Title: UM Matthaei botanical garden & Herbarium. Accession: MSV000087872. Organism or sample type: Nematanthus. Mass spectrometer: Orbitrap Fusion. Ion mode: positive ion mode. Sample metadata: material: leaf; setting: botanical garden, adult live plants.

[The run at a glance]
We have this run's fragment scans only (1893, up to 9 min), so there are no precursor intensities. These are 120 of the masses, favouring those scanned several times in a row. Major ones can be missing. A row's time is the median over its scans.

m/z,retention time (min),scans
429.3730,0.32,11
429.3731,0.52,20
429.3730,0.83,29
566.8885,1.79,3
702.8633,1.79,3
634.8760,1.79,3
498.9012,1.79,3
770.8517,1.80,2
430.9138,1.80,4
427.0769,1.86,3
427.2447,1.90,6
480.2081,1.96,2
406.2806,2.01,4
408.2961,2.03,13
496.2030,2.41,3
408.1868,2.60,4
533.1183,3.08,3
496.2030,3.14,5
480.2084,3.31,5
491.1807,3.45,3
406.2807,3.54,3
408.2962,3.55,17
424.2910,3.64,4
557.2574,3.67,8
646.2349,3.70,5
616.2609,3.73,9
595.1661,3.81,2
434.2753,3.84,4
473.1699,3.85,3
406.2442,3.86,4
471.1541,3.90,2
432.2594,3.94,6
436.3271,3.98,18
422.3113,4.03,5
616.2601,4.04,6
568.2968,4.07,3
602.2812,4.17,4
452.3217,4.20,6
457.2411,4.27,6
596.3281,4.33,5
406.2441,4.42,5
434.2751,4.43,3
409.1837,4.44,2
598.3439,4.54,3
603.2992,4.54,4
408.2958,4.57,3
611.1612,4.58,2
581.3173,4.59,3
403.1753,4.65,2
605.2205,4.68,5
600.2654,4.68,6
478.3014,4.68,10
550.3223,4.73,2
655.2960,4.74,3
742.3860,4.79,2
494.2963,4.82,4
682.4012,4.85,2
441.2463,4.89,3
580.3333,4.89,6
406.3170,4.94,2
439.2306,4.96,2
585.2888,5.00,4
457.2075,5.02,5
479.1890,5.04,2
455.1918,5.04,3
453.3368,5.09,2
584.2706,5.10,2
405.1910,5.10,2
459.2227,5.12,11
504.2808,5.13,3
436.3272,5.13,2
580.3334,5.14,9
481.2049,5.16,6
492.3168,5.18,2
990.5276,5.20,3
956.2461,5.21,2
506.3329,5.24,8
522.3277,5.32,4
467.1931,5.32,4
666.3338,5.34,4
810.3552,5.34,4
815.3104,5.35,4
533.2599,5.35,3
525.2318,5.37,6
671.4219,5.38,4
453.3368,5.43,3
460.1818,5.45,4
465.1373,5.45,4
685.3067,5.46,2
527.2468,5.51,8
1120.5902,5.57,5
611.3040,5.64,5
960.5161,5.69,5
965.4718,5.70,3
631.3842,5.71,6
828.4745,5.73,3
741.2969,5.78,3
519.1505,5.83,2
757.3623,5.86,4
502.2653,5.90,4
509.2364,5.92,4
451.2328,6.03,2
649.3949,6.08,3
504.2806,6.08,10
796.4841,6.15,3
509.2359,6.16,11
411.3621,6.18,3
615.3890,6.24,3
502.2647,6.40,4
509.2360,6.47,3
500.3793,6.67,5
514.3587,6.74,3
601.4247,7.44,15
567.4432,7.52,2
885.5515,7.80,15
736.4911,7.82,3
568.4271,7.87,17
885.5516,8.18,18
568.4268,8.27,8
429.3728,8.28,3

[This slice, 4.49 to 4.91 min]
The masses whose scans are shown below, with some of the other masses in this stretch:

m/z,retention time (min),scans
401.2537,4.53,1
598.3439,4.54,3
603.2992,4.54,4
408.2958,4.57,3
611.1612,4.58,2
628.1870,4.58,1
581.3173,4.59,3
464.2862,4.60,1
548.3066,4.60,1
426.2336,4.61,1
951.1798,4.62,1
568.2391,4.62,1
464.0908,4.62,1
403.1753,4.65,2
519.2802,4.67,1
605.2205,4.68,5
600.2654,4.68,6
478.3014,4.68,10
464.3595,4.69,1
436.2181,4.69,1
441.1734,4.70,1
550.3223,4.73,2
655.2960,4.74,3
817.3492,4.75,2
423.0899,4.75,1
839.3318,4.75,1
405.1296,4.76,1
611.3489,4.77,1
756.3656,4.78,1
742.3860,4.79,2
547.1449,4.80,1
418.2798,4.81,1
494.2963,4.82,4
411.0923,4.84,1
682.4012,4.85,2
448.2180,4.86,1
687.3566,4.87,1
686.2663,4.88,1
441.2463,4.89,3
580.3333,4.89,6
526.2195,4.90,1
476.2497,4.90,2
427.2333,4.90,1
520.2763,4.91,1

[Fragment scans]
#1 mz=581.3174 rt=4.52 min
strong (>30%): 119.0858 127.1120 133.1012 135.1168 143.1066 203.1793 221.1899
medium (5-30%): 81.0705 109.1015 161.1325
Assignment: C27H49O13+; most likely C27H48O13 as [M+H]+. No structure assigned.
Assigned peaks:
- 81.0705: C6H9+
- 109.1015: C8H13+
- 119.0858: C9H11+
- 127.1120: C8H15O+
- 133.1012: C10H13+
- 135.1168: C10H15+
- 143.1066: C8H15O2+
- 161.1325: C12H17+
- 203.1793: C15H23+
- 221.1899: C15H25O+

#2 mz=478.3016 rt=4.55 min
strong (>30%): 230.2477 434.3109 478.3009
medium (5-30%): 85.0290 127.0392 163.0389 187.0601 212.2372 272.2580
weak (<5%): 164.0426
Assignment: Best ion formula, uncertain: C23H44NO9+. This scan alone may not settle the call.
Assigned peaks:
- 85.0290: C4H5O2+
- 127.0392: C6H7O3+
- 163.0389: C9H7O3+
- 187.0601: C8H11O5+
- 212.2372: C14H30N+
- 230.2477: C14H32NO+
- 272.2580: C16H34NO2+
- 434.3109: C22H44NO7+ (CO2 lost)
- 478.3009: C23H44NO9+ (precursor)

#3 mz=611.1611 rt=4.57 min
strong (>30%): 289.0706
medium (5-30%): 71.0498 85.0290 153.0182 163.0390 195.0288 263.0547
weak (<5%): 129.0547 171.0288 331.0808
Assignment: Ion formula C27H31O16+; adduct and structure open.
Assigned peaks:
- 71.0498: C4H7O+
- 85.0290: C4H5O2+
- 129.0547: C6H9O3+
- 153.0182: C7H5O4+
- 163.0390: C9H7O3+
- 171.0288: C7H7O5+
- 195.0288: C9H7O5+
- 263.0547: C13H11O6+
- 289.0706: C15H13O6+
- 331.0808: C17H15O7+

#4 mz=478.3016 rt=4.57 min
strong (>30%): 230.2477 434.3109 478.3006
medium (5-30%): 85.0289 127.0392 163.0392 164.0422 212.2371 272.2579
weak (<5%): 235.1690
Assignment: Best ion formula, uncertain: C23H44NO9+. This scan alone may not settle the call.
Assigned peaks:
- 85.0289: C4H5O2+
- 127.0392: C6H7O3+
- 163.0392: C9H7O3+
- 212.2371: C14H30N+
- 230.2477: C14H32NO+
- 235.1690: C15H23O2+
- 272.2579: C16H34NO2+
- 434.3109: C22H44NO7+ (CO2 lost)
- 478.3006: C23H44NO9+ (precursor)

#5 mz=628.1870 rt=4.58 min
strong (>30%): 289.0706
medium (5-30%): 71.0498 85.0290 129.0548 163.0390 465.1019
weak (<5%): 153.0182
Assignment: C27H34NO16+; most likely C27H30O16 as [M+NH4]+. No structure assigned.
Assigned peaks:
- 71.0498: C4H7O+
- 85.0290: C4H5O2+
- 129.0548: C6H9O3+
- 163.0390: C9H7O3+
- 289.0706: C15H13O6+
- 465.1019: C21H21O12+

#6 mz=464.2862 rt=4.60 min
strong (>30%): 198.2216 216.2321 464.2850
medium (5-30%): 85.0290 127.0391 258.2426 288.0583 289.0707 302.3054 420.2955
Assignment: Losses from the precursor: CO2 to 420.2955. Formula candidates: C22H42NO9+, score 0.59; C23H46NO4S2+, score 0.09. If C22H42NO9+: assigned ions: 420.2955 C21H42NO7+, 302.3054 C18H40NO2+, 258.2426 C15H32NO2+, 216.2321 C13H30NO+, 198.2216 C13H28N+, 127.0391 C6H7O3+, 85.0290 C4H5O2+. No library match.

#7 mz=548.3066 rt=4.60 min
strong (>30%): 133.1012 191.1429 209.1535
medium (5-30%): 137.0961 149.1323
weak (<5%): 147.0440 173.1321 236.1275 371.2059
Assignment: C26H46NO11+; most likely C26H42O11 as [M+NH4]+. No structure assigned. Class: Fatty Acyls.
Assigned peaks:
- 133.1012: C10H13+
- 137.0961: C9H13O+
- 147.0440: C9H7O2+
- 149.1323: C11H17+
- 191.1429: C13H19O+
- 209.1535: C13H21O2+

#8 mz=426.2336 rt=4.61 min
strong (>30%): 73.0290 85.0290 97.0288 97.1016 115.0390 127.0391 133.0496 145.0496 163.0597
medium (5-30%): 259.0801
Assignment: C18H36NO10+; most likely C18H32O10 as [M+NH4]+. No structure assigned.
Assigned peaks:
- 73.0290: C3H5O2+
- 85.0290: C4H5O2+
- 97.0288: C5H5O2+
- 97.1016: C7H13+
- 115.0390: C5H7O3+
- 127.0391: C6H7O3+
- 133.0496: C5H9O4+
- 145.0496: C6H9O4+
- 163.0597: C6H11O5+
Candidates for C18H32O10 [M+NH4]+, with the chance of each:
- CCCC=CCCOC1OC(COC2OCC(O)C(O)C2O)C(O)C(O)C1O (in silico) 10%
- C=CC(CCCC)OC1OC(COC2OCC(O)C(O)C2O)C(O)C(O)C1O (in silico) 3%
- none of these 87%

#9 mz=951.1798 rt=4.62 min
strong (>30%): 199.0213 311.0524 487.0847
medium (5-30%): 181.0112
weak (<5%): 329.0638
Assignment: Ion formula C42H40NaO24+; adduct and structure open.
Assigned peaks:
- 181.0112: C6H6NaO5+
- 199.0213: C6H8NaO6+
- 311.0524: C15H12NaO6+
- 329.0638: C15H14NaO7+
- 487.0847: C21H20NaO12+

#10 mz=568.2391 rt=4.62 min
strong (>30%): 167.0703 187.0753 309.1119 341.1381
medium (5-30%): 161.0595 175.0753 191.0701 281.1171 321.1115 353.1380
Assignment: C27H38NO12+; most likely C27H34O12 as [M+NH4]+. No structure assigned.
Assigned peaks:
- 161.0595: C10H9O2+
- 167.0703: C9H11O3+
- 175.0753: C11H11O2+
- 187.0753: C12H11O2+
- 191.0701: C11H11O3+
- 281.1171: C18H17O3+
- 309.1119: C19H17O4+
- 341.1381: C20H21O5+
Candidates for C27H34O12 [M+NH4]+, with the chance of each:
- COc1cc(C2Oc3c(OC)cc(C=CCOC4OC(CO)C(O)C(O)C4O)cc3C2CO)cc(OC)c1O (in silico) 13%
- Scorzonoside, COc1cc(C2Oc3c(OC)cc(C=CCO)cc3C2CO)cc(OC)c1OC1OC(CO)C(O)C(O)C1O 7%
- none of these 80%

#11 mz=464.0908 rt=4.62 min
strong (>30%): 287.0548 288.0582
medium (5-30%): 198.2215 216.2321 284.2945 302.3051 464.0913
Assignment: Losses from the precursor: C6H8O6 to 288.0582. Formula candidates: C23H18N3O6S+, score 0.21. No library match.

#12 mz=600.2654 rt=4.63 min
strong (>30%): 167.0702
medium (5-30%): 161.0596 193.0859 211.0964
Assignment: C28H42NO13+; most likely C28H38O13 as [M+NH4]+. No structure assigned.
Assigned peaks:
- 161.0596: C10H9O2+
- 167.0702: C9H11O3+
- 193.0859: C11H13O3+
- 211.0964: C11H15O4+
Candidates for C28H38O13 [M+NH4]+, with the chance of each:
- COc1cc(C=CCO)cc(OC)c1OC(CO)Cc1cc(OC)c(OC2OC(CO)C(O)C(O)C2O)c(OC)c1 (in silico) 7%
- COc1cc(CC(COC2OC(CO)C(O)C(O)C2O)Oc2c(OC)cc(C=CCO)cc2OC)cc(OC)c1O (in silico) 4%
- none of these 89%

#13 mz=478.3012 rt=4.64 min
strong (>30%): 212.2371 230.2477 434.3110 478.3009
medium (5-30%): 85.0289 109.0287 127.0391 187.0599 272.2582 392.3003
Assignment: Best ion formula, uncertain: C23H44NO9+. This scan alone may not settle the call.
Assigned peaks:
- 85.0289: C4H5O2+
- 109.0287: C6H5O2+
- 127.0391: C6H7O3+
- 187.0599: C8H11O5+
- 212.2371: C14H30N+
- 230.2477: C14H32NO+
- 272.2582: C16H34NO2+
- 392.3003: C20H42NO6+ (C3H2O3 lost)
- 434.3110: C22H44NO7+ (CO2 lost)
- 478.3009: C23H44NO9+ (precursor)

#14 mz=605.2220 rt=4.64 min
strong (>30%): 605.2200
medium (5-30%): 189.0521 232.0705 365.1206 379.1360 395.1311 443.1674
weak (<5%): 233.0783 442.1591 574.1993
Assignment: Appears at about the same time as scan 12, and the two masses fit one molecule, C28H38O13, as [M+NH4]+ there and [M+Na]+ here. The ion is then C28H38NaO13+.
Assigned peaks:
- 189.0521: C9H10NaO3+
- 232.0705: C11H13NaO4+•
- 233.0783: C11H14NaO4+
- 365.1206: C16H22NaO8+
- 379.1360: C17H24NaO8+
- 395.1311: C17H24NaO9+
- 442.1591: C22H27NaO8+•
- 443.1674: C22H28NaO8+
- 605.2200: C28H38NaO13+ (precursor)
Candidates for C28H38O13 [M+Na]+, with the chance of each:
- COc1cc(C=CCO)cc(OC)c1OC(CO)Cc1cc(OC)c(OC2OC(CO)C(O)C(O)C2O)c(OC)c1 (in silico) 16%
- COc1cc(C=CCO)cc(OC)c1OC(C)C(O)c1cc(OC)c(OC2OC(CO)C(O)C(O)C2O)c(OC)c1 7%
- none of these 77%

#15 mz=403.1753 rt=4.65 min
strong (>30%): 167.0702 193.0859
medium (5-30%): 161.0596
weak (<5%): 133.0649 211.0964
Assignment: Ion formula C22H27O7+; adduct and structure open.
Assigned peaks:
- 133.0649: C9H9O+
- 161.0596: C10H9O2+
- 167.0702: C9H11O3+
- 193.0859: C11H13O3+
Candidates for C22H28O8 [M+H-H2O]+, with the chance of each:
- COc1cc(CC(CO)Oc2c(OC)cc(C=CCO)cc2OC)cc(OC)c1O 19%
- none of these 81%

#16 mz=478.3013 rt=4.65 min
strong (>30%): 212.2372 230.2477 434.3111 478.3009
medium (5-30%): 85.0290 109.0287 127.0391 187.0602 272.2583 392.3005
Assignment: Best ion formula, uncertain: C23H44NO9+. This scan alone may not settle the call.
Assigned peaks:
- 85.0290: C4H5O2+
- 109.0287: C6H5O2+
- 127.0391: C6H7O3+
- 187.0602: C8H11O5+
- 212.2372: C14H30N+
- 230.2477: C14H32NO+
- 272.2583: C16H34NO2+
- 392.3005: C20H42NO6+ (C3H2O3 lost)
- 434.3111: C22H44NO7+ (CO2 lost)
- 478.3009: C23H44NO9+ (precursor)

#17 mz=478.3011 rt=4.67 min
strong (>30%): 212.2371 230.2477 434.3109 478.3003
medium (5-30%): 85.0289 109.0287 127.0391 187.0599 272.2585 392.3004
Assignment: Best ion formula, uncertain: C23H44NO9+. This scan alone may not settle the call.
Assigned peaks:
- 85.0289: C4H5O2+
- 109.0287: C6H5O2+
- 127.0391: C6H7O3+
- 187.0599: C8H11O5+
- 212.2371: C14H30N+
- 230.2477: C14H32NO+
- 272.2585: C16H34NO2+
- 392.3004: C20H42NO6+ (C3H2O3 lost)
- 434.3109: C22H44NO7+ (CO2 lost)
- 478.3003: C23H44NO9+ (precursor)

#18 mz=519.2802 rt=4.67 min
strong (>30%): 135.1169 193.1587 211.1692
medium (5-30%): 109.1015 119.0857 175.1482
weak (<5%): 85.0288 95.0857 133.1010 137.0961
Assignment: C25H43O11+; most likely C25H42O11 as [M+H]+. No structure assigned.
Assigned peaks:
- 95.0857: C7H11+
- 109.1015: C8H13+
- 119.0857: C9H11+
- 133.1010: C10H13+
- 135.1169: C10H15+
- 175.1482: C13H19+
- 193.1587: C13H21O+
- 211.1692: C13H23O2+

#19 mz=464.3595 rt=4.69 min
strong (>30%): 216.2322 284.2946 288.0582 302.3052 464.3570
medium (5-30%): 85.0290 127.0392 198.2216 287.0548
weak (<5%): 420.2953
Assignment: Tentatively the lipid HexSPB 18:0;O2 (C24H49NO7, [M+H]+).
Assigned peaks:
- 85.0290: C4H5O2+
- 127.0392: C6H7O3+
- 198.2216: C13H28N+
- 216.2322: C13H30NO+
- 284.2946: C18H38NO+
- 302.3052: C18H40NO2+
- 420.2953: C21H42NO7+ (C3H8 lost)
- 464.3570: C24H50NO7+ (precursor)

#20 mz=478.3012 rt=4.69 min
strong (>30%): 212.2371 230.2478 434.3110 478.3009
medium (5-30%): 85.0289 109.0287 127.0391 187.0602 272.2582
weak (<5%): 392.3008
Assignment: Ion formula C23H44NO9+; adduct and structure open. This scan alone may not settle the call.
Assigned peaks:
- 85.0289: C4H5O2+
- 109.0287: C6H5O2+
- 127.0391: C6H7O3+
- 187.0602: C8H11O5+
- 212.2371: C14H30N+
- 230.2478: C14H32NO+
- 272.2582: C16H34NO2+
- 392.3008: C20H42NO6+ (C3H2O3 lost)
- 434.3110: C22H44NO7+ (CO2 lost)
- 478.3009: C23H44NO9+ (precursor)

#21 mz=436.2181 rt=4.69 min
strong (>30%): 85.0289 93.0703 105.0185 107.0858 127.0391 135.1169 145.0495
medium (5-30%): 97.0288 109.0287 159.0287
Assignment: C19H34NO10+; most likely C19H30O10 as [M+NH4]+. No structure assigned.
Assigned peaks:
- 85.0289: C4H5O2+
- 93.0703: C7H9+
- 97.0288: C5H5O2+
- 105.0185: C3H5O4+
- 107.0858: C8H11+
- 109.0287: C6H5O2+
- 127.0391: C6H7O3+
- 135.1169: C10H15+
- 145.0495: C6H9O4+
- 159.0287: C6H7O5+
Candidates for C19H30O10 [M+NH4]+, with the chance of each:
- CC(C)C1=CC(OC2OC(COC(=O)CC(=O)O)C(O)C(O)C2O)C(C)(O)CC1 10%
- CC(C)C1=C(OC2OC(COC(=O)CC(=O)O)C(O)C(O)C2O)CC(C)(O)CC1 4%
- none of these 86%

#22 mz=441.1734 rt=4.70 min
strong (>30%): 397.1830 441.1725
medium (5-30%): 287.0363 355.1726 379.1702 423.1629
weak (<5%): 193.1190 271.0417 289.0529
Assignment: Comes out with scan 21, and together they fit one molecule, C19H30O10, as [M+NH4]+ there and [M+Na]+ here. The ion is then C19H30NaO10+.
Assigned peaks:
- 193.1190: C10H18NaO2+
- 287.0363: C9H12NaO9+
- 289.0529: C9H14NaO9+
- 355.1726: C16H28NaO7+ (C3H2O3 lost)
- 397.1830: C18H30NaO8+ (CO2 lost)
- 423.1629: C19H28NaO9+ (H2O lost)
- 441.1725: C19H30NaO10+ (precursor)
Candidates for C19H30O10 [M+Na]+, with the chance of each:
- CC(C)C1=CC(OC2OC(COC(=O)CC(=O)O)C(O)C(O)C2O)C(C)(O)CC1 12%
- C=CC(C)(O)CCC=C(C)COC1OC(COC(=O)CC(=O)O)C(O)C(O)C1O (in silico) 8%
- none of these 80%

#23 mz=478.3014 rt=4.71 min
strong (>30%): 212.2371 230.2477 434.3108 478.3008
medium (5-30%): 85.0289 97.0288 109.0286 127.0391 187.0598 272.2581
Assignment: Best ion formula, uncertain: C23H44NO9+. This scan alone may not settle the call.
Assigned peaks:
- 85.0289: C4H5O2+
- 97.0288: C5H5O2+
- 109.0286: C6H5O2+
- 127.0391: C6H7O3+
- 187.0598: C8H11O5+
- 212.2371: C14H30N+
- 230.2477: C14H32NO+
- 272.2581: C16H34NO2+
- 434.3108: C22H44NO7+ (CO2 lost)
- 478.3008: C23H44NO9+ (precursor)

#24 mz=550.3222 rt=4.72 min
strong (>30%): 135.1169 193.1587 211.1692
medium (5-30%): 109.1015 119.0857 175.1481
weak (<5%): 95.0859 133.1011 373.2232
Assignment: Level 3: related to the [M+NH4]+ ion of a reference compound, CC1=CC(=O)CC(C)(C)C1CCC(C)OC1OC(COC2OCC(O)C(O)C2O)C(O)C(O)C1O, with +C2H4 (+28.0313 Da). That gives C26H44O11 ([M+NH4]+). The formula is firmer than the structure.
Assigned peaks:
- 95.0859: C7H11+
- 109.1015: C8H13+
- 119.0857: C9H11+
- 133.1011: C10H13+
- 135.1169: C10H15+
- 175.1481: C13H19+
- 193.1587: C13H21O+
- 211.1692: C13H23O2+
- 373.2232: C19H33O7+

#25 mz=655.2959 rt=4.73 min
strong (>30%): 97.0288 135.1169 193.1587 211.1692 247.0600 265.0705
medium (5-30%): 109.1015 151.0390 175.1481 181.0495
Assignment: Ion formula C32H47O14+; adduct and structure open. Class: Tannins.
Assigned peaks:
- 97.0288: C5H5O2+
- 109.1015: C8H13+
- 135.1169: C10H15+
- 151.0390: C8H7O3+
- 175.1481: C13H19+
- 181.0495: C9H9O4+
- 193.1587: C13H21O+
- 211.1692: C13H23O2+
- 247.0600: C13H11O5+
- 265.0705: C13H13O6+

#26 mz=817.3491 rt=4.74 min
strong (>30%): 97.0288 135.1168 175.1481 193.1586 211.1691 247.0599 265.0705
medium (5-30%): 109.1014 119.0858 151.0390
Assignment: Ion formula C38H57O19+; adduct and structure open.
Assigned peaks:
- 97.0288: C5H5O2+
- 109.1014: C8H13+
- 119.0858: C9H11+
- 135.1168: C10H15+
- 151.0390: C8H7O3+
- 175.1481: C13H19+
- 193.1586: C13H21O+
- 211.1691: C13H23O2+
- 247.0599: C13H11O5+
- 265.0705: C13H13O6+

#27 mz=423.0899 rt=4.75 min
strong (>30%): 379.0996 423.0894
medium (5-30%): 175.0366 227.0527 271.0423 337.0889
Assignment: C17H20NaO11+; most likely C17H20O11 as [M+Na]+. No structure assigned.
Assigned peaks:
- 175.0366: C8H8NaO3+
- 227.0527: C8H12NaO6+
- 271.0423: C9H12NaO8+
- 337.0889: C14H18NaO8+ (C3H2O3 lost)
- 379.0996: C16H20NaO9+ (CO2 lost)
- 423.0894: C17H20NaO11+ (precursor)
Candidates for C17H20O11 [M+Na]+, with the chance of each:
- COC(=O)c1ccccc1OC1OC(COC(=O)CC(=O)O)C(O)C(O)C1O (in silico) 21%
- none of these 79%

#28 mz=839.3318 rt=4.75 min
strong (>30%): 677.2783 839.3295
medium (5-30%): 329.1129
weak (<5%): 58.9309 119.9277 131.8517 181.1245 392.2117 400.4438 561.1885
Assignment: C41H51N4O15+; most likely C41H50N4O15 as [M+H]+. No structure assigned. This scan alone may not settle the call.
Assigned peaks:
- 329.1129: C17H17N2O5+
- 392.2117: C27H26N3+
- 561.1885: C30H29N2O9+
- 677.2783: C34H45O14+
- 839.3295: C41H51N4O15+ (precursor)

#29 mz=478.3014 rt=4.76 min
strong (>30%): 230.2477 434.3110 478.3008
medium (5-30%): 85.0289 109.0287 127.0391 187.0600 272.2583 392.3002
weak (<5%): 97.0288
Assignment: Best ion formula, uncertain: C23H44NO9+. This scan alone may not settle the call.
Assigned peaks:
- 85.0289: C4H5O2+
- 97.0288: C5H5O2+
- 109.0287: C6H5O2+
- 127.0391: C6H7O3+
- 187.0600: C8H11O5+
- 230.2477: C14H32NO+
- 272.2583: C16H34NO2+
- 392.3002: C20H42NO6+ (C3H2O3 lost)
- 434.3110: C22H44NO7+ (CO2 lost)
- 478.3008: C23H44NO9+ (precursor)

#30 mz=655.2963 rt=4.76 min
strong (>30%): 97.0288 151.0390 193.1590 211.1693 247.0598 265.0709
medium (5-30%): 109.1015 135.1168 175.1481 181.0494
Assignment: Ion formula C32H47O14+; adduct and structure open.
Assigned peaks:
- 97.0288: C5H5O2+
- 109.1015: C8H13+
- 135.1168: C10H15+
- 151.0390: C8H7O3+
- 175.1481: C13H19+
- 181.0494: C9H9O4+
- 193.1590: C13H21O+
- 211.1693: C13H23O2+
- 247.0598: C13H11O5+
- 265.0709: C13H13O6+

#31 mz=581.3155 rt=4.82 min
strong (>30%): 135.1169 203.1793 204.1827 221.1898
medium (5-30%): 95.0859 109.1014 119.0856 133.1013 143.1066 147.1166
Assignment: C27H49O13+; most likely C27H48O13 as [M+H]+. No structure assigned.
Assigned peaks:
- 95.0859: C7H11+
- 109.1014: C8H13+
- 119.0856: C9H11+
- 133.1013: C10H13+
- 135.1169: C10H15+
- 143.1066: C8H15O2+
- 147.1166: C11H15+
- 203.1793: C15H23+
- 221.1898: C15H25O+

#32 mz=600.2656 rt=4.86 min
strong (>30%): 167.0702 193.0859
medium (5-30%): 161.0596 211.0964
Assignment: C28H42NO13+; most likely C28H38O13 as [M+NH4]+. No structure assigned.
Assigned peaks:
- 161.0596: C10H9O2+
- 167.0702: C9H11O3+
- 193.0859: C11H13O3+
- 211.0964: C11H15O4+
Candidates for C28H38O13 [M+NH4]+, with the chance of each:
- COc1cc(C=CCO)cc(OC)c1OC(CO)Cc1cc(OC)c(OC2OC(CO)C(O)C(O)C2O)c(OC)c1 (in silico) 7%
- COc1cc(CC(COC2OC(CO)C(O)C(O)C2O)Oc2c(OC)cc(C=CCO)cc2OC)cc(OC)c1O (in silico) 4%
- none of these 89%

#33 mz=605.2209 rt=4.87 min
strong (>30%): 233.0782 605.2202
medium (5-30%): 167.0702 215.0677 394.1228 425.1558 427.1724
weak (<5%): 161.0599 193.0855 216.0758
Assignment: This mass peaks at the same time as that of scan 12, and together they fit one molecule, C28H38O13, as [M+NH4]+ there and [M+Na]+ here. The ion is then C28H38NaO13+.
Assigned peaks:
- 161.0599: C10H9O2+
- 167.0702: C9H11O3+
- 193.0855: C11H13O3+
- 215.0677: C11H12NaO3+
- 216.0758: C11H13NaO3+•
- 233.0782: C11H14NaO4+
- 394.1228: C17H23NaO9+•
- 425.1558: C22H26NaO7+
- 427.1724: C22H28NaO7+
- 605.2202: C28H38NaO13+ (precursor)
Candidates for C28H38O13 [M+Na]+, with the chance of each:
- COc1cc(CC(CO)Oc2c(OC)cc(C=CCOC3OC(CO)C(O)C(O)C3O)cc2OC)cc(OC)c1O (in silico) 18%
- COc1cc(C(O)C(C)Oc2c(OC)cc(C=CCOC3OC(CO)C(O)C(O)C3O)cc2OC)cc(OC)c1O (in silico) 3%
- none of these 79%

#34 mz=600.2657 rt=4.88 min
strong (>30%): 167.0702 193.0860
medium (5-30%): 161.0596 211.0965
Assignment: C28H42NO13+; most likely C28H38O13 as [M+NH4]+. No structure assigned.
Assigned peaks:
- 161.0596: C10H9O2+
- 167.0702: C9H11O3+
- 193.0860: C11H13O3+
- 211.0965: C11H15O4+
Candidates for C28H38O13 [M+NH4]+, with the chance of each:
- COc1cc(C=CCO)cc(OC)c1OC(CO)Cc1cc(OC)c(OC2OC(CO)C(O)C(O)C2O)c(OC)c1 (in silico) 7%
- COc1cc(CC(COC2OC(CO)C(O)C(O)C2O)Oc2c(OC)cc(C=CCO)cc2OC)cc(OC)c1O (in silico) 4%
- none of these 89%

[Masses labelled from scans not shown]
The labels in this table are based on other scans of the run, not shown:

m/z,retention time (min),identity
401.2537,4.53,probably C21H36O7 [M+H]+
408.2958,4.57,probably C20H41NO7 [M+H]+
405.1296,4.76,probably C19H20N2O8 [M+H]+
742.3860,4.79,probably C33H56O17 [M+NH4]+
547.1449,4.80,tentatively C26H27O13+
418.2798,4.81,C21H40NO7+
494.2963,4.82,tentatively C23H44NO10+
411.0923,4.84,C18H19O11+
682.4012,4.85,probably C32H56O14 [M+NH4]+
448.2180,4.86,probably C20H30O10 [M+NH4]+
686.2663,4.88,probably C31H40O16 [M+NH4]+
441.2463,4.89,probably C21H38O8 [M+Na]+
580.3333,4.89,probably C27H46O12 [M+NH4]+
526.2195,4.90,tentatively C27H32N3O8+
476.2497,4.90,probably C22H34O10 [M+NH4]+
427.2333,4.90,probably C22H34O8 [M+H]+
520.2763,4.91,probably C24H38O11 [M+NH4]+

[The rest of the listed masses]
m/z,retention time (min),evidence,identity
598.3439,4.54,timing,probably [M+NH4]+ of the molecule that gives 581.3173 (C27H48O13)
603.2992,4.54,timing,probably [M+Na]+ of the molecule that gives 581.3173 (C27H48O13)
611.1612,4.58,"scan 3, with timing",probably [M+H]+ of the molecule that gives 628.1870 (C27H30O16)
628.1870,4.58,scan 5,probably C27H30O16 [M+NH4]+
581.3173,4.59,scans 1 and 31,probably C27H48O13 [M+H]+
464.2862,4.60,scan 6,no label
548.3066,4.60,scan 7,probably C26H42O11 [M+NH4]+
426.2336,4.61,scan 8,probably C18H32O10 [M+NH4]+
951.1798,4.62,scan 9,C42H40NaO24+
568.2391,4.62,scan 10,probably C27H34O12 [M+NH4]+
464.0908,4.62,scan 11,no label
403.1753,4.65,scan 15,C22H27O7+
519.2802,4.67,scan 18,probably C25H42O11 [M+H]+
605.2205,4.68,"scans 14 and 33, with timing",probably [M+Na]+ of the molecule that gives 600.2654 (C28H38O13)
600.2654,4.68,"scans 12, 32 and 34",probably C28H38O13 [M+NH4]+
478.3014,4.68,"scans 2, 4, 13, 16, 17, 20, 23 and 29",tentatively C23H44NO9+
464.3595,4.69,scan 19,"tentatively HexSPB 18:0;O2, C24H49NO7 [M+H]+"
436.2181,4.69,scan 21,probably C19H30O10 [M+NH4]+
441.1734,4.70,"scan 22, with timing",probably [M+Na]+ of the molecule that gives 436.2181 (C19H30O10)
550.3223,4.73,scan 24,probably C26H44O11 [M+NH4]+
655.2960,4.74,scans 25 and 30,C32H47O14+
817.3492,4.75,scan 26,C38H57O19+
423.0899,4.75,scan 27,probably C17H20O11 [M+Na]+
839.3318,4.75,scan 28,probably C41H50N4O15 [M+H]+
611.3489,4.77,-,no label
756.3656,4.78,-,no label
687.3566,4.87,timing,probably [M+Na]+ of the molecule that gives 682.4012 (C32H56O14)

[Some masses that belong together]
- At 4.58 min, 2 masses probably come from one molecule, C27H30O16: 628.1870 [M+NH4]+ and 611.1612 [M+H]+.
- At 4.59 min, 3 masses probably come from one molecule, C27H48O13: 581.3173 [M+H]+, 603.2992 [M+Na]+ and 598.3439 [M+NH4]+.
- At 4.68 min, 2 masses probably come from one molecule, C28H38O13: 600.2654 [M+NH4]+ and 605.2205 [M+Na]+.
- At 4.69 min, 2 masses probably come from one molecule, C19H30O10: 436.2181 [M+NH4]+ and 441.1734 [M+Na]+.
- At 4.85 min, 2 masses probably come from one molecule, C32H56O14: 682.4012 [M+NH4]+ and 687.3566 [M+Na]+.